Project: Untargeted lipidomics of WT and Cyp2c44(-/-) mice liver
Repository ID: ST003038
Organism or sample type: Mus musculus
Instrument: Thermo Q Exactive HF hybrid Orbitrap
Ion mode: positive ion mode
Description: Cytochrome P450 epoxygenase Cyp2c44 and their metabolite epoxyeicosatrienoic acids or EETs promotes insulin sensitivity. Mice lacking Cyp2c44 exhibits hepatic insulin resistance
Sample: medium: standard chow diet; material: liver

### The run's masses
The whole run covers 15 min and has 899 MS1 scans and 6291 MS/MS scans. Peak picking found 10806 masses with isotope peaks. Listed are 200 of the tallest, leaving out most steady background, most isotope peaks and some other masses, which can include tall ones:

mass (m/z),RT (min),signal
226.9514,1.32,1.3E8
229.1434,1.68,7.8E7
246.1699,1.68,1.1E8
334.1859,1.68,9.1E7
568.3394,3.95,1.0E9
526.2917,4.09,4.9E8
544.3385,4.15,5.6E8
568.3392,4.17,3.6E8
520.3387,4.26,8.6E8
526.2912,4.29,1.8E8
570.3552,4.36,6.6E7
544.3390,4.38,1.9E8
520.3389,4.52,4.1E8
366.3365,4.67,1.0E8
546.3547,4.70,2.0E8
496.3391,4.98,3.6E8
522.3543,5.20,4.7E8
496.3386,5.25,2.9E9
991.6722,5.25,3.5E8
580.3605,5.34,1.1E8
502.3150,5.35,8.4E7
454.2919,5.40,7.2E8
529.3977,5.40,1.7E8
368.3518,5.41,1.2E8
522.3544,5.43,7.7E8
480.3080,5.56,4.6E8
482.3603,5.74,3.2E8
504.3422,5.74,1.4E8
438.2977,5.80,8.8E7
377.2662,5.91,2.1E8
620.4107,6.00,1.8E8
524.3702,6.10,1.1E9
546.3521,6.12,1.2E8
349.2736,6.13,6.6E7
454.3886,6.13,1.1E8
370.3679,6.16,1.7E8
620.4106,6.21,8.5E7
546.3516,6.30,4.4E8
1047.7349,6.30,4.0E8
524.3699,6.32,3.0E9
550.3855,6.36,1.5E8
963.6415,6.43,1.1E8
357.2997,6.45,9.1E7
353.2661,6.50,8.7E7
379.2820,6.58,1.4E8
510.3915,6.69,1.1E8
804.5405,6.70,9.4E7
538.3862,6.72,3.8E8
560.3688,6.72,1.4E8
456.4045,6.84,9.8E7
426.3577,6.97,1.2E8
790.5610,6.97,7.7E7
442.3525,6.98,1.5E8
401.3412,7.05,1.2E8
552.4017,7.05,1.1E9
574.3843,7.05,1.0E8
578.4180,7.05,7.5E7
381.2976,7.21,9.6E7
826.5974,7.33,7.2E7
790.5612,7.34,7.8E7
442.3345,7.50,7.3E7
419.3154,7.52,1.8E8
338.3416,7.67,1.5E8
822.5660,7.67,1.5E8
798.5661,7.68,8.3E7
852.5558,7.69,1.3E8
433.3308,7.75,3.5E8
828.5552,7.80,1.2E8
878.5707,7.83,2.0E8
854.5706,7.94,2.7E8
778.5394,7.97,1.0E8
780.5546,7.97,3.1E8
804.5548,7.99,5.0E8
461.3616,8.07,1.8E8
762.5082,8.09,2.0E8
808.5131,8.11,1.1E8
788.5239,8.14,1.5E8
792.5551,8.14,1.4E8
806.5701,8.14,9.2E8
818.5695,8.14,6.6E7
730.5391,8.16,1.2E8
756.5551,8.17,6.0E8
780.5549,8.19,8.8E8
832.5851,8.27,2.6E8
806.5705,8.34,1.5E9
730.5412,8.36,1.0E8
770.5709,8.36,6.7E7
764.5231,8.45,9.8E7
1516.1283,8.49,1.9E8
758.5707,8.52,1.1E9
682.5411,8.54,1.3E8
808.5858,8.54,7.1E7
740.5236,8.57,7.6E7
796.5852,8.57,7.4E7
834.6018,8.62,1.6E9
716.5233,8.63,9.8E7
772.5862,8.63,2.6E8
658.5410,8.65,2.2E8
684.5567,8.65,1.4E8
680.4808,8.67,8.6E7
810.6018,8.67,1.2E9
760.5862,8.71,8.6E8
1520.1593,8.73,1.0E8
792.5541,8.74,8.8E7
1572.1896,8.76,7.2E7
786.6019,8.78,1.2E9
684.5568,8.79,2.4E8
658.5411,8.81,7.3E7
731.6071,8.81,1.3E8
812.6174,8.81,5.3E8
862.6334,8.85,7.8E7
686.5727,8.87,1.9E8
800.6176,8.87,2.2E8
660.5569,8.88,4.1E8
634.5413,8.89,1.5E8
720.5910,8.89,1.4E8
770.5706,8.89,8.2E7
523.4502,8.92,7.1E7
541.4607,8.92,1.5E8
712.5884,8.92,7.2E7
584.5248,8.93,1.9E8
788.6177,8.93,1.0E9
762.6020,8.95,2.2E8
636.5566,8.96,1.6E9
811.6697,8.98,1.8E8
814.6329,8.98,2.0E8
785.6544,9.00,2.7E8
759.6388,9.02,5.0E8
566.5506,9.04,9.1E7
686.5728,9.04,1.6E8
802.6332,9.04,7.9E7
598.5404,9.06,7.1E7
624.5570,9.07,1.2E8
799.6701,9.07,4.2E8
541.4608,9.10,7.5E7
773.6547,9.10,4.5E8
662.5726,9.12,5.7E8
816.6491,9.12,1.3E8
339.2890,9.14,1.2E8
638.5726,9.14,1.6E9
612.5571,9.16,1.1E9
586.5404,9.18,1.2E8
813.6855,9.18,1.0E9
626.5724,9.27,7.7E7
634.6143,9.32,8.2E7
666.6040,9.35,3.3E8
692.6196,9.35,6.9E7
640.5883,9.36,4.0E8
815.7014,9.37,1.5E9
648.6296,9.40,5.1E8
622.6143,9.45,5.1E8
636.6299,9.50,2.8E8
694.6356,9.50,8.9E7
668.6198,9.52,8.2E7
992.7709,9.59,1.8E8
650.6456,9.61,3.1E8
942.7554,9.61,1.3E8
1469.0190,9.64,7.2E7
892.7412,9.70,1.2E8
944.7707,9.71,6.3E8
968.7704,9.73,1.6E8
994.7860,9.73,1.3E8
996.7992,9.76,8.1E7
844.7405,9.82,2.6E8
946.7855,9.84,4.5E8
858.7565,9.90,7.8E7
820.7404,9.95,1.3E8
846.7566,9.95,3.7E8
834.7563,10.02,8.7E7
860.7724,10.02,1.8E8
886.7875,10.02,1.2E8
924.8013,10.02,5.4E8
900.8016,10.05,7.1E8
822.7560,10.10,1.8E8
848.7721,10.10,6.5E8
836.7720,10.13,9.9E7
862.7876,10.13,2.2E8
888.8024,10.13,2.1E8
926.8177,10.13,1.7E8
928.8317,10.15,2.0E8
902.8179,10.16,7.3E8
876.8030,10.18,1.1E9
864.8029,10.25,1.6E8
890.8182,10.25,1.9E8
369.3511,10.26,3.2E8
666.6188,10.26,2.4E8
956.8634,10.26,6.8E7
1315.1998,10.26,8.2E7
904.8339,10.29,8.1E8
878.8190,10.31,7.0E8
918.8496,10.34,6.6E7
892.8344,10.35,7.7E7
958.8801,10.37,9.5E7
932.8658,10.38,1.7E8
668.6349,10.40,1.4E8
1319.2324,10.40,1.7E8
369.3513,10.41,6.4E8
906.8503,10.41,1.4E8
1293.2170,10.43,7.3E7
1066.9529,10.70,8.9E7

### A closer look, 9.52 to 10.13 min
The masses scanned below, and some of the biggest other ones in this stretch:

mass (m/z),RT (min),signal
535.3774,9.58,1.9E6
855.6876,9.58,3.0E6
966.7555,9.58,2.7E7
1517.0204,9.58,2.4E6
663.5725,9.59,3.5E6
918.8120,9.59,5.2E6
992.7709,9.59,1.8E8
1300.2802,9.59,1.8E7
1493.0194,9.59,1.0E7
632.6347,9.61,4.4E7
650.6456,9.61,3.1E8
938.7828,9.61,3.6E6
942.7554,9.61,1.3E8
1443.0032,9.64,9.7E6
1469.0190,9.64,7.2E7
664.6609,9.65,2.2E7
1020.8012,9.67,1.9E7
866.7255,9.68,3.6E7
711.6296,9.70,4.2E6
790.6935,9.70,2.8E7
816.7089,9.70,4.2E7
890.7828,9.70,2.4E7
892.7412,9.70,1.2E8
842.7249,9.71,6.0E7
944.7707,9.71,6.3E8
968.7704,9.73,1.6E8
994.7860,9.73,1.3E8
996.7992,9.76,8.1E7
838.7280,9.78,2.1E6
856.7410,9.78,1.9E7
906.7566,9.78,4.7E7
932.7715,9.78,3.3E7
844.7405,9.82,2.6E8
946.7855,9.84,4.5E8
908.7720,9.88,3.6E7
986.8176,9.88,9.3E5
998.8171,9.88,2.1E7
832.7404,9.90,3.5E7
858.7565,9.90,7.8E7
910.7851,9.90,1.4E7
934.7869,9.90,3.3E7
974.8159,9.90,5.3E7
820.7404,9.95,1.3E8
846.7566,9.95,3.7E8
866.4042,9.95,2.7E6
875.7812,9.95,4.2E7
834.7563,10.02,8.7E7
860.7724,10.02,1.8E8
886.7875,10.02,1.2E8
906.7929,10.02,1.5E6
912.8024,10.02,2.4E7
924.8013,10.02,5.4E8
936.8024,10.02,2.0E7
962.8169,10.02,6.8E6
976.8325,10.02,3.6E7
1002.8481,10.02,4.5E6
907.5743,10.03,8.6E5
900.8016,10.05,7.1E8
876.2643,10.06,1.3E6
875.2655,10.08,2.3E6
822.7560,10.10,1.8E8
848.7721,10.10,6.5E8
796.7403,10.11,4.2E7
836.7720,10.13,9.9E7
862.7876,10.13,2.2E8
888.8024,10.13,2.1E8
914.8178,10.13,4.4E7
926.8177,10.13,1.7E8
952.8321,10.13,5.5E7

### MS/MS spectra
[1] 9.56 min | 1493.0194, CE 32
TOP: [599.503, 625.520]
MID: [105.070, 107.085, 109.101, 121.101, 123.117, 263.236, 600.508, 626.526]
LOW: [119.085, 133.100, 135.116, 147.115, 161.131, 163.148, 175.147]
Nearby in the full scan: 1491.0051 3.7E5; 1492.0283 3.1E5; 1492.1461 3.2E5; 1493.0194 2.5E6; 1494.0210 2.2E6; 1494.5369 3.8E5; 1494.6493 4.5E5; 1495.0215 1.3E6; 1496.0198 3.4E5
Ion formula probably C83H148NO17P2+. Some main peaks are unassigned, so the spectrum may be mixed.

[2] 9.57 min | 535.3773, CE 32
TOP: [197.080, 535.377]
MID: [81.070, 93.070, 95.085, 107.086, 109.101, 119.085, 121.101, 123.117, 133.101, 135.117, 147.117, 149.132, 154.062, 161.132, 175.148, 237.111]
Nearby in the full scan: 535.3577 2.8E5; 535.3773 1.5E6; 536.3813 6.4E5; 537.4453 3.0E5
Ion formula probably C35H51O4+.
Fragment ions: 81.070 C6H9+; 93.070 C7H9+; 95.085 C7H11+; 107.086 C8H11+; 109.101 C8H13+; 119.085 C9H11+; 133.101 C10H13+; 135.117 C10H15+; 147.117 C11H15+; 149.132 C11H17+; 161.132 C12H17+; 175.148 C13H19+; 197.080 C10H13O4+; 237.111 C13H17O4+; 535.377 C35H51O4+ precursor

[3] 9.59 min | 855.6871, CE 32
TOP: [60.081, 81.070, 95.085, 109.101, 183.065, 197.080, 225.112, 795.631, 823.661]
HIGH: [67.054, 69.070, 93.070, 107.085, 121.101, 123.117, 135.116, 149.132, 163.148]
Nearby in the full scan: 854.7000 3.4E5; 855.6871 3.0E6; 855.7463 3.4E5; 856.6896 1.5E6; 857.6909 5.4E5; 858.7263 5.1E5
Mass differences fit CH4O to 823.661. Small ions: 163.148 C12H19+, 149.132 C11H17+, 135.116 C10H15+, 109.101 C8H13+, 107.085 C8H11+, 95.085 C7H11+, 93.070 C7H9+, 81.070 C6H9+, 69.070 C5H9+, 67.054 C5H7+, 60.081 C3H10N+.

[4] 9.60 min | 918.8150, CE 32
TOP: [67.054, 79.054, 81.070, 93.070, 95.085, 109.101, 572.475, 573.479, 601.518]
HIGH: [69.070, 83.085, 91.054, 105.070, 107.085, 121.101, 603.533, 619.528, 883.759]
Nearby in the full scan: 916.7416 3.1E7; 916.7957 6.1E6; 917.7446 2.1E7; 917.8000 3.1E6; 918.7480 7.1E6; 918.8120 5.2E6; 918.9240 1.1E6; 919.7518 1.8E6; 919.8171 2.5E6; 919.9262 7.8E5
Ion C57H108NO7+, likely [M+NH4]+ of C57H104O7; structure open. The spectrum may be mixed.
Fragment ions: 67.054 C5H7+; 69.070 C5H9+; 79.054 C6H7+; 81.070 C6H9+; 83.085 C6H11+; 91.054 C7H7+; 93.070 C7H9+; 95.085 C7H11+; 105.070 C8H9+; 107.085 C8H11+; 109.101 C8H13+; 601.518 C39H69O4+; 603.533 C39H71O4+; 619.528 C39H71O5+

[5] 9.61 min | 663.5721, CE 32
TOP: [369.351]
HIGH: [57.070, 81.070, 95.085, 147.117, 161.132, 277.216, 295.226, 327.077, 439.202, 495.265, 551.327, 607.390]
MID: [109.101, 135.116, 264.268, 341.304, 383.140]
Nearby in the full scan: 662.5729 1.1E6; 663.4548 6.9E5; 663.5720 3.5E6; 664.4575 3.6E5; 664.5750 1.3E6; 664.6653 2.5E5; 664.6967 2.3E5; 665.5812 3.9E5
Ion formula probably C45H75O3+.
Fragment ions: 57.070 C4H9+; 81.070 C6H9+; 95.085 C7H11+; 109.101 C8H13+; 135.116 C10H15+; 147.117 C11H15+; 161.132 C12H17+; 277.216 C18H29O2+; 295.226 C18H31O3+; 341.304 C21H41O3+; 369.351 C27H45+

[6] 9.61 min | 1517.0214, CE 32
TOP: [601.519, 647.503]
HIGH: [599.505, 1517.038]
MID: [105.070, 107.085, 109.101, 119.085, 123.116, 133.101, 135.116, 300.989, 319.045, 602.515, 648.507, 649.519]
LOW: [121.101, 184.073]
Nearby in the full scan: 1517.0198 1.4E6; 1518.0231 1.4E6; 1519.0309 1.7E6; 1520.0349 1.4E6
Ion formula probably C85H148NO17P2+. Some main peaks are unassigned, so the spectrum may be mixed.

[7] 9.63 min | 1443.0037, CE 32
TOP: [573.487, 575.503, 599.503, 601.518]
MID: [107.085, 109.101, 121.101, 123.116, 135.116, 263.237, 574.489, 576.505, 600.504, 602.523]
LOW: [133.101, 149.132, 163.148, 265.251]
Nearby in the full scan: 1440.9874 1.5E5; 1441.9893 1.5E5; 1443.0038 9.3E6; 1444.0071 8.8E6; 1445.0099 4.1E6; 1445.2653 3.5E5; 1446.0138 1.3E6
Ion formula C79H146NO17P2+; adduct and structure open. Some main peaks are unassigned, so the spectrum may be mixed.

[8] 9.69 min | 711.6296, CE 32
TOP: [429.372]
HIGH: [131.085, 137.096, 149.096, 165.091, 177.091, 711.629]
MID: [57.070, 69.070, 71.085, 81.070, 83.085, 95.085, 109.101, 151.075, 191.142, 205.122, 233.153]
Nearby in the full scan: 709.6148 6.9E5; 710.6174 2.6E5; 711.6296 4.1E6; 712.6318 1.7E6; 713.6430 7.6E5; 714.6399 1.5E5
Ion formula probably C47H83O4+.
Fragment ions: 57.070 C4H9+; 69.070 C5H9+; 71.085 C5H11+; 81.070 C6H9+; 83.085 C6H11+; 95.085 C7H11+; 109.101 C8H13+; 131.085 C10H11+; 137.096 C9H13O+; 149.096 C10H13O+; 151.075 C9H11O2+; 165.091 C10H13O2+; 177.091 C11H13O2+; 191.142 C13H19O+; 205.122 C13H17O2+; 233.153 C15H21O2+; 429.372 C29H49O2+; 711.629 C47H83O4+ precursor

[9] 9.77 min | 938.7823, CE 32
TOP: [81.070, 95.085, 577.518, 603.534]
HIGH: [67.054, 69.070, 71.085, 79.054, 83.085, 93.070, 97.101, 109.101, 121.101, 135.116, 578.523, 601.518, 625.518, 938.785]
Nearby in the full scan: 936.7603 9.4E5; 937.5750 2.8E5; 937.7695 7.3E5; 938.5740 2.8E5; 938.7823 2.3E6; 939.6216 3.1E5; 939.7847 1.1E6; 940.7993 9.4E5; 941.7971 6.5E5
Small ions: 135.116 C10H15+, 109.101 C8H13+, 97.101 C7H13+, 95.085 C7H11+, 93.070 C7H9+, 83.085 C6H11+, 81.070 C6H9+, 79.054 C6H7+, 71.085 C5H11+, 69.070 C5H9+, 67.054 C5H7+.

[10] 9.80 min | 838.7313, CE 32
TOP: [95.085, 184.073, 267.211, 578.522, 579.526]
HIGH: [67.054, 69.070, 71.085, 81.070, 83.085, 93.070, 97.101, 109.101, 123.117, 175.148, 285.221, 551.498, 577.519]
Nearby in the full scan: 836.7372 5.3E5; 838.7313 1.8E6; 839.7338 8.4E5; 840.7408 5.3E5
Small ions: 109.101 C8H13+, 97.101 C7H13+, 95.085 C7H11+, 93.070 C7H9+, 83.085 C6H11+, 81.070 C6H9+, 71.085 C5H11+, 69.070 C5H9+, 67.054 C5H7+.

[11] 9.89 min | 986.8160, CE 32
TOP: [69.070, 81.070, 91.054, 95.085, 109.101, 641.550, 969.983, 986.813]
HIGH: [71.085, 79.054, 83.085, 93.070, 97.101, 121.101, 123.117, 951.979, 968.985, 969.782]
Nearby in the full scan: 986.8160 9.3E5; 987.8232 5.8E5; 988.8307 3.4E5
Formula only (level 4): ion C64H108NO6+; adduct uncertain.
Fragment ions: 69.070 C5H9+; 71.085 C5H11+; 79.054 C6H7+; 81.070 C6H9+; 83.085 C6H11+; 91.054 C7H7+; 93.070 C7H9+; 95.085 C7H11+; 97.101 C7H13+; 109.101 C8H13+; 641.550 C42H73O4+; 986.813 C64H108NO6+ precursor

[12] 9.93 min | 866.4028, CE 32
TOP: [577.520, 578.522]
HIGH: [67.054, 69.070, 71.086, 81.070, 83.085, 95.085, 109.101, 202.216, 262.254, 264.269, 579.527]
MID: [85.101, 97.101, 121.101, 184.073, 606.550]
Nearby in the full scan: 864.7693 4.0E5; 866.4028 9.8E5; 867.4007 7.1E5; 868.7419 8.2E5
Small ions: 109.101 C8H13+, 97.101 C7H13+, 95.085 C7H11+, 85.101 C6H13+, 83.085 C6H11+, 81.070 C6H9+, 71.086 C5H11+, 69.070 C5H9+, 67.054 C5H7+.

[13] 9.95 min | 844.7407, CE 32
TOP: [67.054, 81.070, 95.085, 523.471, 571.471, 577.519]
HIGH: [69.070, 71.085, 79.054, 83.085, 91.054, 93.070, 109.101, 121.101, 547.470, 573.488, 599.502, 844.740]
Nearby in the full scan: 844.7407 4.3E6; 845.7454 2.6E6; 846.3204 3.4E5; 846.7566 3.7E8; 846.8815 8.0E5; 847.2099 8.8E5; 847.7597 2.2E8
[M+NH4]+ of TG 50:4, C53H94O6 (rule-based lipid annotation).
Fragment ions: 67.054 C5H7+; 69.070 C5H9+; 71.085 C5H11+; 79.054 C6H7+; 81.070 C6H9+; 83.085 C6H11+; 91.054 C7H7+; 93.070 C7H9+; 95.085 C7H11+; 109.101 C8H13+; 523.471 C33H63O4+; 547.470 C35H63O4+; 571.471 C37H63O4+; 573.488 C37H65O4+; 577.519 C37H69O4+; 599.502 C39H67O4+; 844.740 C53H98NO6+ precursor

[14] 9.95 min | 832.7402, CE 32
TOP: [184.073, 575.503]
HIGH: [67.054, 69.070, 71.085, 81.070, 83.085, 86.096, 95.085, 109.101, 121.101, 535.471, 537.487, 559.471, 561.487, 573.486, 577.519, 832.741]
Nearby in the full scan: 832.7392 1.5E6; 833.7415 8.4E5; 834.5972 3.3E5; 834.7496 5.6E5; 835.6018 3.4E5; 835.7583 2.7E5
Precursor ion composition C52H98NO6+; no structure assigned.
Fragment ions: 67.054 C5H7+; 69.070 C5H9+; 71.085 C5H11+; 81.070 C6H9+; 83.085 C6H11+; 86.096 C5H12N+; 95.085 C7H11+; 109.101 C8H13+; 535.471 C34H63O4+; 537.487 C34H65O4+; 559.471 C36H63O4+; 561.487 C36H65O4+; 573.486 C37H65O4+; 575.503 C37H67O4+; 577.519 C37H69O4+; 832.741 C52H98NO6+ precursor

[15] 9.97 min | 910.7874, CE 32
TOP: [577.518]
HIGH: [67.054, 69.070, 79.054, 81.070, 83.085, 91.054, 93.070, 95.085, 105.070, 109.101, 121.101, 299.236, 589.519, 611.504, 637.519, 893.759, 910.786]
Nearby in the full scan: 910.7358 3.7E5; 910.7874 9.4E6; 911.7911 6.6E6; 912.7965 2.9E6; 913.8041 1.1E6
triacylglycerol; TG 55:6; C58H100O6; [M+NH4]+. Only the total of carbons and double bonds is known.
Fragment ions: 67.054 C5H7+; 69.070 C5H9+; 79.054 C6H7+; 81.070 C6H9+; 83.085 C6H11+; 91.054 C7H7+; 93.070 C7H9+; 95.085 C7H11+; 105.070 C8H9+; 109.101 C8H13+; 299.236 C21H31O+; 577.518 C37H69O4+; 589.519 C38H69O4+; 611.504 C40H67O4+; 637.519 C42H69O4+; 893.759 C58H101O6+ (loss of NH3); 910.786 C58H104NO6+ precursor

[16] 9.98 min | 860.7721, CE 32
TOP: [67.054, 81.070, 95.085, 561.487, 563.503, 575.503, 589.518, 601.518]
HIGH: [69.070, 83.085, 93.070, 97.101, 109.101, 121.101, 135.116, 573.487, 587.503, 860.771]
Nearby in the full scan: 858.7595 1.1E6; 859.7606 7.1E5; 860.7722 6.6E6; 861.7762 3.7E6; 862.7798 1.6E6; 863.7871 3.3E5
[M+NH4]+ of TG 51:3, C54H98O6 (rule-based lipid annotation). Sum composition; the individual chains are not resolved.
Fragment ions: 67.054 C5H7+; 69.070 C5H9+; 81.070 C6H9+; 83.085 C6H11+; 93.070 C7H9+; 95.085 C7H11+; 97.101 C7H13+; 109.101 C8H13+; 135.116 C10H15+; 561.487 C36H65O4+; 563.503 C36H67O4+; 573.487 C37H65O4+; 575.503 C37H67O4+; 587.503 C38H67O4+; 589.518 C38H69O4+; 601.518 C39H69O4+; 860.771 C54H102NO6+ precursor

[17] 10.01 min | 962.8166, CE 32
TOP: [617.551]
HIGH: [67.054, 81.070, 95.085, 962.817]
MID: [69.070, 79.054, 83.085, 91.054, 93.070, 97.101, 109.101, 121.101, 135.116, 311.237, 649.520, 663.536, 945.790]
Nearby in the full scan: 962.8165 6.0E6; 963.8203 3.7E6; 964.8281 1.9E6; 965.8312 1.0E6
triacylglycerol; TG 59:8; C62H104O6; [M+NH4]+. Only the total of carbons and double bonds is known.
Fragment ions: 67.054 C5H7+; 69.070 C5H9+; 79.054 C6H7+; 81.070 C6H9+; 83.085 C6H11+; 91.054 C7H7+; 93.070 C7H9+; 95.085 C7H11+; 97.101 C7H13+; 109.101 C8H13+; 135.116 C10H15+; 311.237 C22H31O+; 617.551 C40H73O4+; 649.520 C43H69O4+; 663.536 C44H71O4+; 945.790 C62H105O6+ (loss of NH3); 962.817 C62H108NO6+ precursor

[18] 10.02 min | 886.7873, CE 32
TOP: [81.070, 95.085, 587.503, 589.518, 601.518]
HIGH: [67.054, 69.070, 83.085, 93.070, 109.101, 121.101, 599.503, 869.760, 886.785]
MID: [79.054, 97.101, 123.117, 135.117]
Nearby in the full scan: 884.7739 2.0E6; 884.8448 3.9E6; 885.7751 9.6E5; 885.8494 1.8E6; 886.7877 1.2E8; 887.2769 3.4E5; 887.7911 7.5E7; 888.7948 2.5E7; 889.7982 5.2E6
triacylglycerol; TG 53:4; C56H100O6; [M+NH4]+.
Fragment ions: 67.054 C5H7+; 69.070 C5H9+; 79.054 C6H7+; 81.070 C6H9+; 83.085 C6H11+; 93.070 C7H9+; 95.085 C7H11+; 97.101 C7H13+; 109.101 C8H13+; 135.117 C10H15+; 587.503 C38H67O4+; 589.518 C38H69O4+; 599.503 C39H67O4+; 601.518 C39H69O4+; 869.760 C56H101O6+ (loss of NH3); 886.785 C56H104NO6+ precursor

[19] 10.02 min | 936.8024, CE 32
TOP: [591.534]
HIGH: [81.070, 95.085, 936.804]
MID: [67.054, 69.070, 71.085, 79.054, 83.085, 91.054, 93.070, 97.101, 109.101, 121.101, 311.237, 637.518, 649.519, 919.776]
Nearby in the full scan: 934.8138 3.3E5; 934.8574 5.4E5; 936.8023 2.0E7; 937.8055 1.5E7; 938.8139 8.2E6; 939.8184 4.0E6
Ion formula probably C58H107NNaO6+. Another ion of the same compound would help confirm this.
Fragment ions: 67.054 C5H7+; 69.070 C5H9+; 71.085 C5H11+; 79.054 C6H7+; 81.070 C6H9+; 83.085 C6H11+; 91.054 C7H7+; 93.070 C7H9+; 95.085 C7H11+; 97.101 C7H13+; 109.101 C8H13+; 311.237 C22H31O+; 637.518 C40H70NaO4+; 649.519 C41H70NaO4+; 919.776 C58H104NaO6+ (loss of NH3); 936.804 C58H107NNaO6+ precursor

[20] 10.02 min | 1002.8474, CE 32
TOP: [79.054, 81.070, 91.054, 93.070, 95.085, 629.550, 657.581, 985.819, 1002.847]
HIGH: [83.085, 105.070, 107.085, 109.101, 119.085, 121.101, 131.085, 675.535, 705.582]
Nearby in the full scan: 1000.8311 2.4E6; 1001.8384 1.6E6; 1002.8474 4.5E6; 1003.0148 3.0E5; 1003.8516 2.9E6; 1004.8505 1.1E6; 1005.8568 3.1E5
Level 3: TG 62:9 | C65H108O6 | [M+NH4]+.
Fragment ions: 79.054 C6H7+; 81.070 C6H9+; 83.085 C6H11+; 91.054 C7H7+; 93.070 C7H9+; 95.085 C7H11+; 105.070 C8H9+; 107.085 C8H11+; 109.101 C8H13+; 119.085 C9H11+; 131.085 C10H11+; 629.550 C41H73O4+; 657.581 C43H77O4+; 675.535 C45H71O4+; 705.582 C47H77O4+; 985.819 C65H109O6+ (loss of NH3); 1002.847 C65H112NO6+ precursor

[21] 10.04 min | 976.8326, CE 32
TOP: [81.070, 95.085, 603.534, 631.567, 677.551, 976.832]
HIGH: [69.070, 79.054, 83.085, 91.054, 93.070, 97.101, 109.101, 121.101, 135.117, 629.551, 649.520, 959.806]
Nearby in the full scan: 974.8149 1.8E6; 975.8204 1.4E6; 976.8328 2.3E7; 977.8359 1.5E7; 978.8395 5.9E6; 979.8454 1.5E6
Level 3: TG 60:8 | C63H106O6 | [M+NH4]+. Sum composition; the individual chains are not resolved.
Fragment ions: 69.070 C5H9+; 79.054 C6H7+; 81.070 C6H9+; 83.085 C6H11+; 91.054 C7H7+; 93.070 C7H9+; 95.085 C7H11+; 97.101 C7H13+; 109.101 C8H13+; 135.117 C10H15+; 603.534 C39H71O4+; 629.551 C41H73O4+; 631.567 C41H75O4+; 649.520 C43H69O4+; 677.551 C45H73O4+; 959.806 C63H107O6+ (loss of NH3); 976.832 C63H110NO6+ precursor

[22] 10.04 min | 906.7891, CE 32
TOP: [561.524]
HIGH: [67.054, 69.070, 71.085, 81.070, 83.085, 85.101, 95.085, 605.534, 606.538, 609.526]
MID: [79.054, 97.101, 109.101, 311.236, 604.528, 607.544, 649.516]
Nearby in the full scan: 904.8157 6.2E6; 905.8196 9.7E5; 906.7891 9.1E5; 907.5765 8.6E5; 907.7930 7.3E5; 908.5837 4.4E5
Ion formula C59H104NO5+; adduct and structure open. Another ion of the same compound would help confirm this.
Fragment ions: 67.054 C5H7+; 69.070 C5H9+; 71.085 C5H11+; 79.054 C6H7+; 81.070 C6H9+; 83.085 C6H11+; 85.101 C6H13+; 95.085 C7H11+; 97.101 C7H13+; 109.101 C8H13+; 311.236 C22H31O+; 561.524 C37H69O3+; 604.528 C38H70NO4+; 605.534 C38H71NO4+•; 606.538 C42H70O2+•; 607.544 C42H71O2+; 609.526 C41H69O3+; 649.516 C43H69O4+

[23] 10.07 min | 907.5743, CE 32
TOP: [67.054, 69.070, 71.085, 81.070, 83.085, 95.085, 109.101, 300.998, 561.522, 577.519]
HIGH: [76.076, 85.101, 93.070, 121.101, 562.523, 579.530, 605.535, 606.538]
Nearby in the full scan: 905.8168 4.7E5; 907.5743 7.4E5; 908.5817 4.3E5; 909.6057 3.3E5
Small ions: 109.101 C8H13+, 95.085 C7H11+, 93.070 C7H9+, 85.101 C6H13+, 83.085 C6H11+, 81.070 C6H9+, 76.076 C3H10NO+, 71.085 C5H11+, 69.070 C5H9+, 67.054 C5H7+.

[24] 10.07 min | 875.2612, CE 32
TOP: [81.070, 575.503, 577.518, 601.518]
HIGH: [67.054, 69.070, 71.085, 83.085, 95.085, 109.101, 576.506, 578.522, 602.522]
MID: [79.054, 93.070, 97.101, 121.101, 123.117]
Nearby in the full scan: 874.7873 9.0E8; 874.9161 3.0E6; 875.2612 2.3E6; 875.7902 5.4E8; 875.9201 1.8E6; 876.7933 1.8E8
Small ions: 109.101 C8H13+, 97.101 C7H13+, 95.085 C7H11+, 93.070 C7H9+, 83.085 C6H11+, 81.070 C6H9+, 79.054 C6H7+, 71.085 C5H11+, 69.070 C5H9+, 67.054 C5H7+. The spectrum may be mixed.

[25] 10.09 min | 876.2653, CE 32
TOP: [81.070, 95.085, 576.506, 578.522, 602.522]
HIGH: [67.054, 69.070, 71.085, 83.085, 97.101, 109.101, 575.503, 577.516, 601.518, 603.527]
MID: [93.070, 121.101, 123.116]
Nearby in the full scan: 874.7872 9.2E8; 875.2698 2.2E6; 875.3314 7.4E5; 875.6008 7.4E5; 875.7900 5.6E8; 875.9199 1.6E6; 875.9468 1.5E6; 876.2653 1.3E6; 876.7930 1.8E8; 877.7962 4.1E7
Small ions: 109.101 C8H13+, 97.101 C7H13+, 95.085 C7H11+, 93.070 C7H9+, 83.085 C6H11+, 81.070 C6H9+, 71.085 C5H11+, 69.070 C5H9+, 67.054 C5H7+. The spectrum may be mixed.

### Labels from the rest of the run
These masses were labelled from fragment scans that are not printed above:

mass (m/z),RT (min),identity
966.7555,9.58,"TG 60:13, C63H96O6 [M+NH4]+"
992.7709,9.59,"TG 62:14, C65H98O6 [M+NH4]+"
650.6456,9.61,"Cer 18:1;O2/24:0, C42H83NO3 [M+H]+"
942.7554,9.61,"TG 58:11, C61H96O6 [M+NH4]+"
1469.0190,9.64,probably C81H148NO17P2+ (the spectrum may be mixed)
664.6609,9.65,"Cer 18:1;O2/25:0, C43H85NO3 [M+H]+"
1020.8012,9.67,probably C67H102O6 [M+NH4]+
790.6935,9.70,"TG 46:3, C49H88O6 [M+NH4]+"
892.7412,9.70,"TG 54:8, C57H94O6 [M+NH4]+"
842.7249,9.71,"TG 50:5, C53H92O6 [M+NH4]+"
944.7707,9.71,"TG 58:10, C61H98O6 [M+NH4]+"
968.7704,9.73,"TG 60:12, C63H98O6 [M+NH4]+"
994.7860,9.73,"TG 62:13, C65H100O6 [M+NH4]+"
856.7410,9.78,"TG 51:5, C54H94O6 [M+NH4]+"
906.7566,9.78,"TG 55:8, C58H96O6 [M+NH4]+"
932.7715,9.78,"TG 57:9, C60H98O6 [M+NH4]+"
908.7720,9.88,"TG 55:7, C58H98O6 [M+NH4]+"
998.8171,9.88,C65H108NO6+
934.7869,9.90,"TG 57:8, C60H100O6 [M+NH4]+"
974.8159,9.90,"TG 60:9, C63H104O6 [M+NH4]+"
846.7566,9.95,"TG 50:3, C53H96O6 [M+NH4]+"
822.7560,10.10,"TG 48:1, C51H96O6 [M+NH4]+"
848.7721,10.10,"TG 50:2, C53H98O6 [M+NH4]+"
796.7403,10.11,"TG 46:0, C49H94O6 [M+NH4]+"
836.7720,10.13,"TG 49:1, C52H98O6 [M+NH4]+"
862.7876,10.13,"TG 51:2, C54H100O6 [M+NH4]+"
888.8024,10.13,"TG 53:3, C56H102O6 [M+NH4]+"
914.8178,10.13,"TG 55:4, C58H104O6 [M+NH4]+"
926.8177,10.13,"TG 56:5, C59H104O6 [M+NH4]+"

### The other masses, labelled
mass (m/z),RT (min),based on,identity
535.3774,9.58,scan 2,tentatively C35H51O4+
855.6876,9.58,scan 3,no label
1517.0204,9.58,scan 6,tentatively C85H148NO17P2+ (the spectrum may be mixed)
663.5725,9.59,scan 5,tentatively C45H75O3+
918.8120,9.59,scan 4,probably C57H104O7 [M+NH4]+ (the spectrum may be mixed)
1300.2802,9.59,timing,probably [2M+H]+ of the molecule that gives 650.6456 (Cer 18:1;O2/24:0)
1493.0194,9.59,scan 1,tentatively C83H148NO17P2+ (the spectrum may be mixed)
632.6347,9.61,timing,probably [M+H-H2O]+ of the molecule that gives 650.6456 (Cer 18:1;O2/24:0)
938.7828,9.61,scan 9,no label
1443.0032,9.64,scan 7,probably C79H146NO17P2+ (the spectrum may be mixed)
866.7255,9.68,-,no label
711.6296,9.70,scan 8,tentatively C47H83O4+
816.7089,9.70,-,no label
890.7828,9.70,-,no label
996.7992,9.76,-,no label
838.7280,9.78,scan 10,no label
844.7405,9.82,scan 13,"TG 50:4, C53H94O6 [M+NH4]+"
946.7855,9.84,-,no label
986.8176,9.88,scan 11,C64H108NO6+
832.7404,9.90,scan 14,C52H98NO6+
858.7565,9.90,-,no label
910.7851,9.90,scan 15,"TG 55:6, C58H100O6 [M+NH4]+"
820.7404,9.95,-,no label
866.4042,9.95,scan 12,no label
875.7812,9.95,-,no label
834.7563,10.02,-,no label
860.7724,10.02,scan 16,"TG 51:3, C54H98O6 [M+NH4]+"
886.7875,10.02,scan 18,"TG 53:4, C56H100O6 [M+NH4]+"
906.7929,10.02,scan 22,probably C59H104NO5+
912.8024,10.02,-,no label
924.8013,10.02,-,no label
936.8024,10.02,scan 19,tentatively C58H107NNaO6+
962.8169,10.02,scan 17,"TG 59:8, C62H104O6 [M+NH4]+"
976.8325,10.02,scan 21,"TG 60:8, C63H106O6 [M+NH4]+"
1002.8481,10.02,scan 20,"TG 62:9, C65H108O6 [M+NH4]+"
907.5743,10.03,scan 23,no label
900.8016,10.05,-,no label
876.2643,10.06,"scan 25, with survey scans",probably an isotope peak of 875.2655
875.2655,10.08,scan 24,no label
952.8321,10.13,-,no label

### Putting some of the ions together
- At 9.61 min, 3 masses probably come from one molecule, Cer 18:1;O2/24:0 (C42H83NO3): 650.6456 [M+H]+, 632.6347 [M+H-H2O]+ and 1300.2802 [2M+H]+.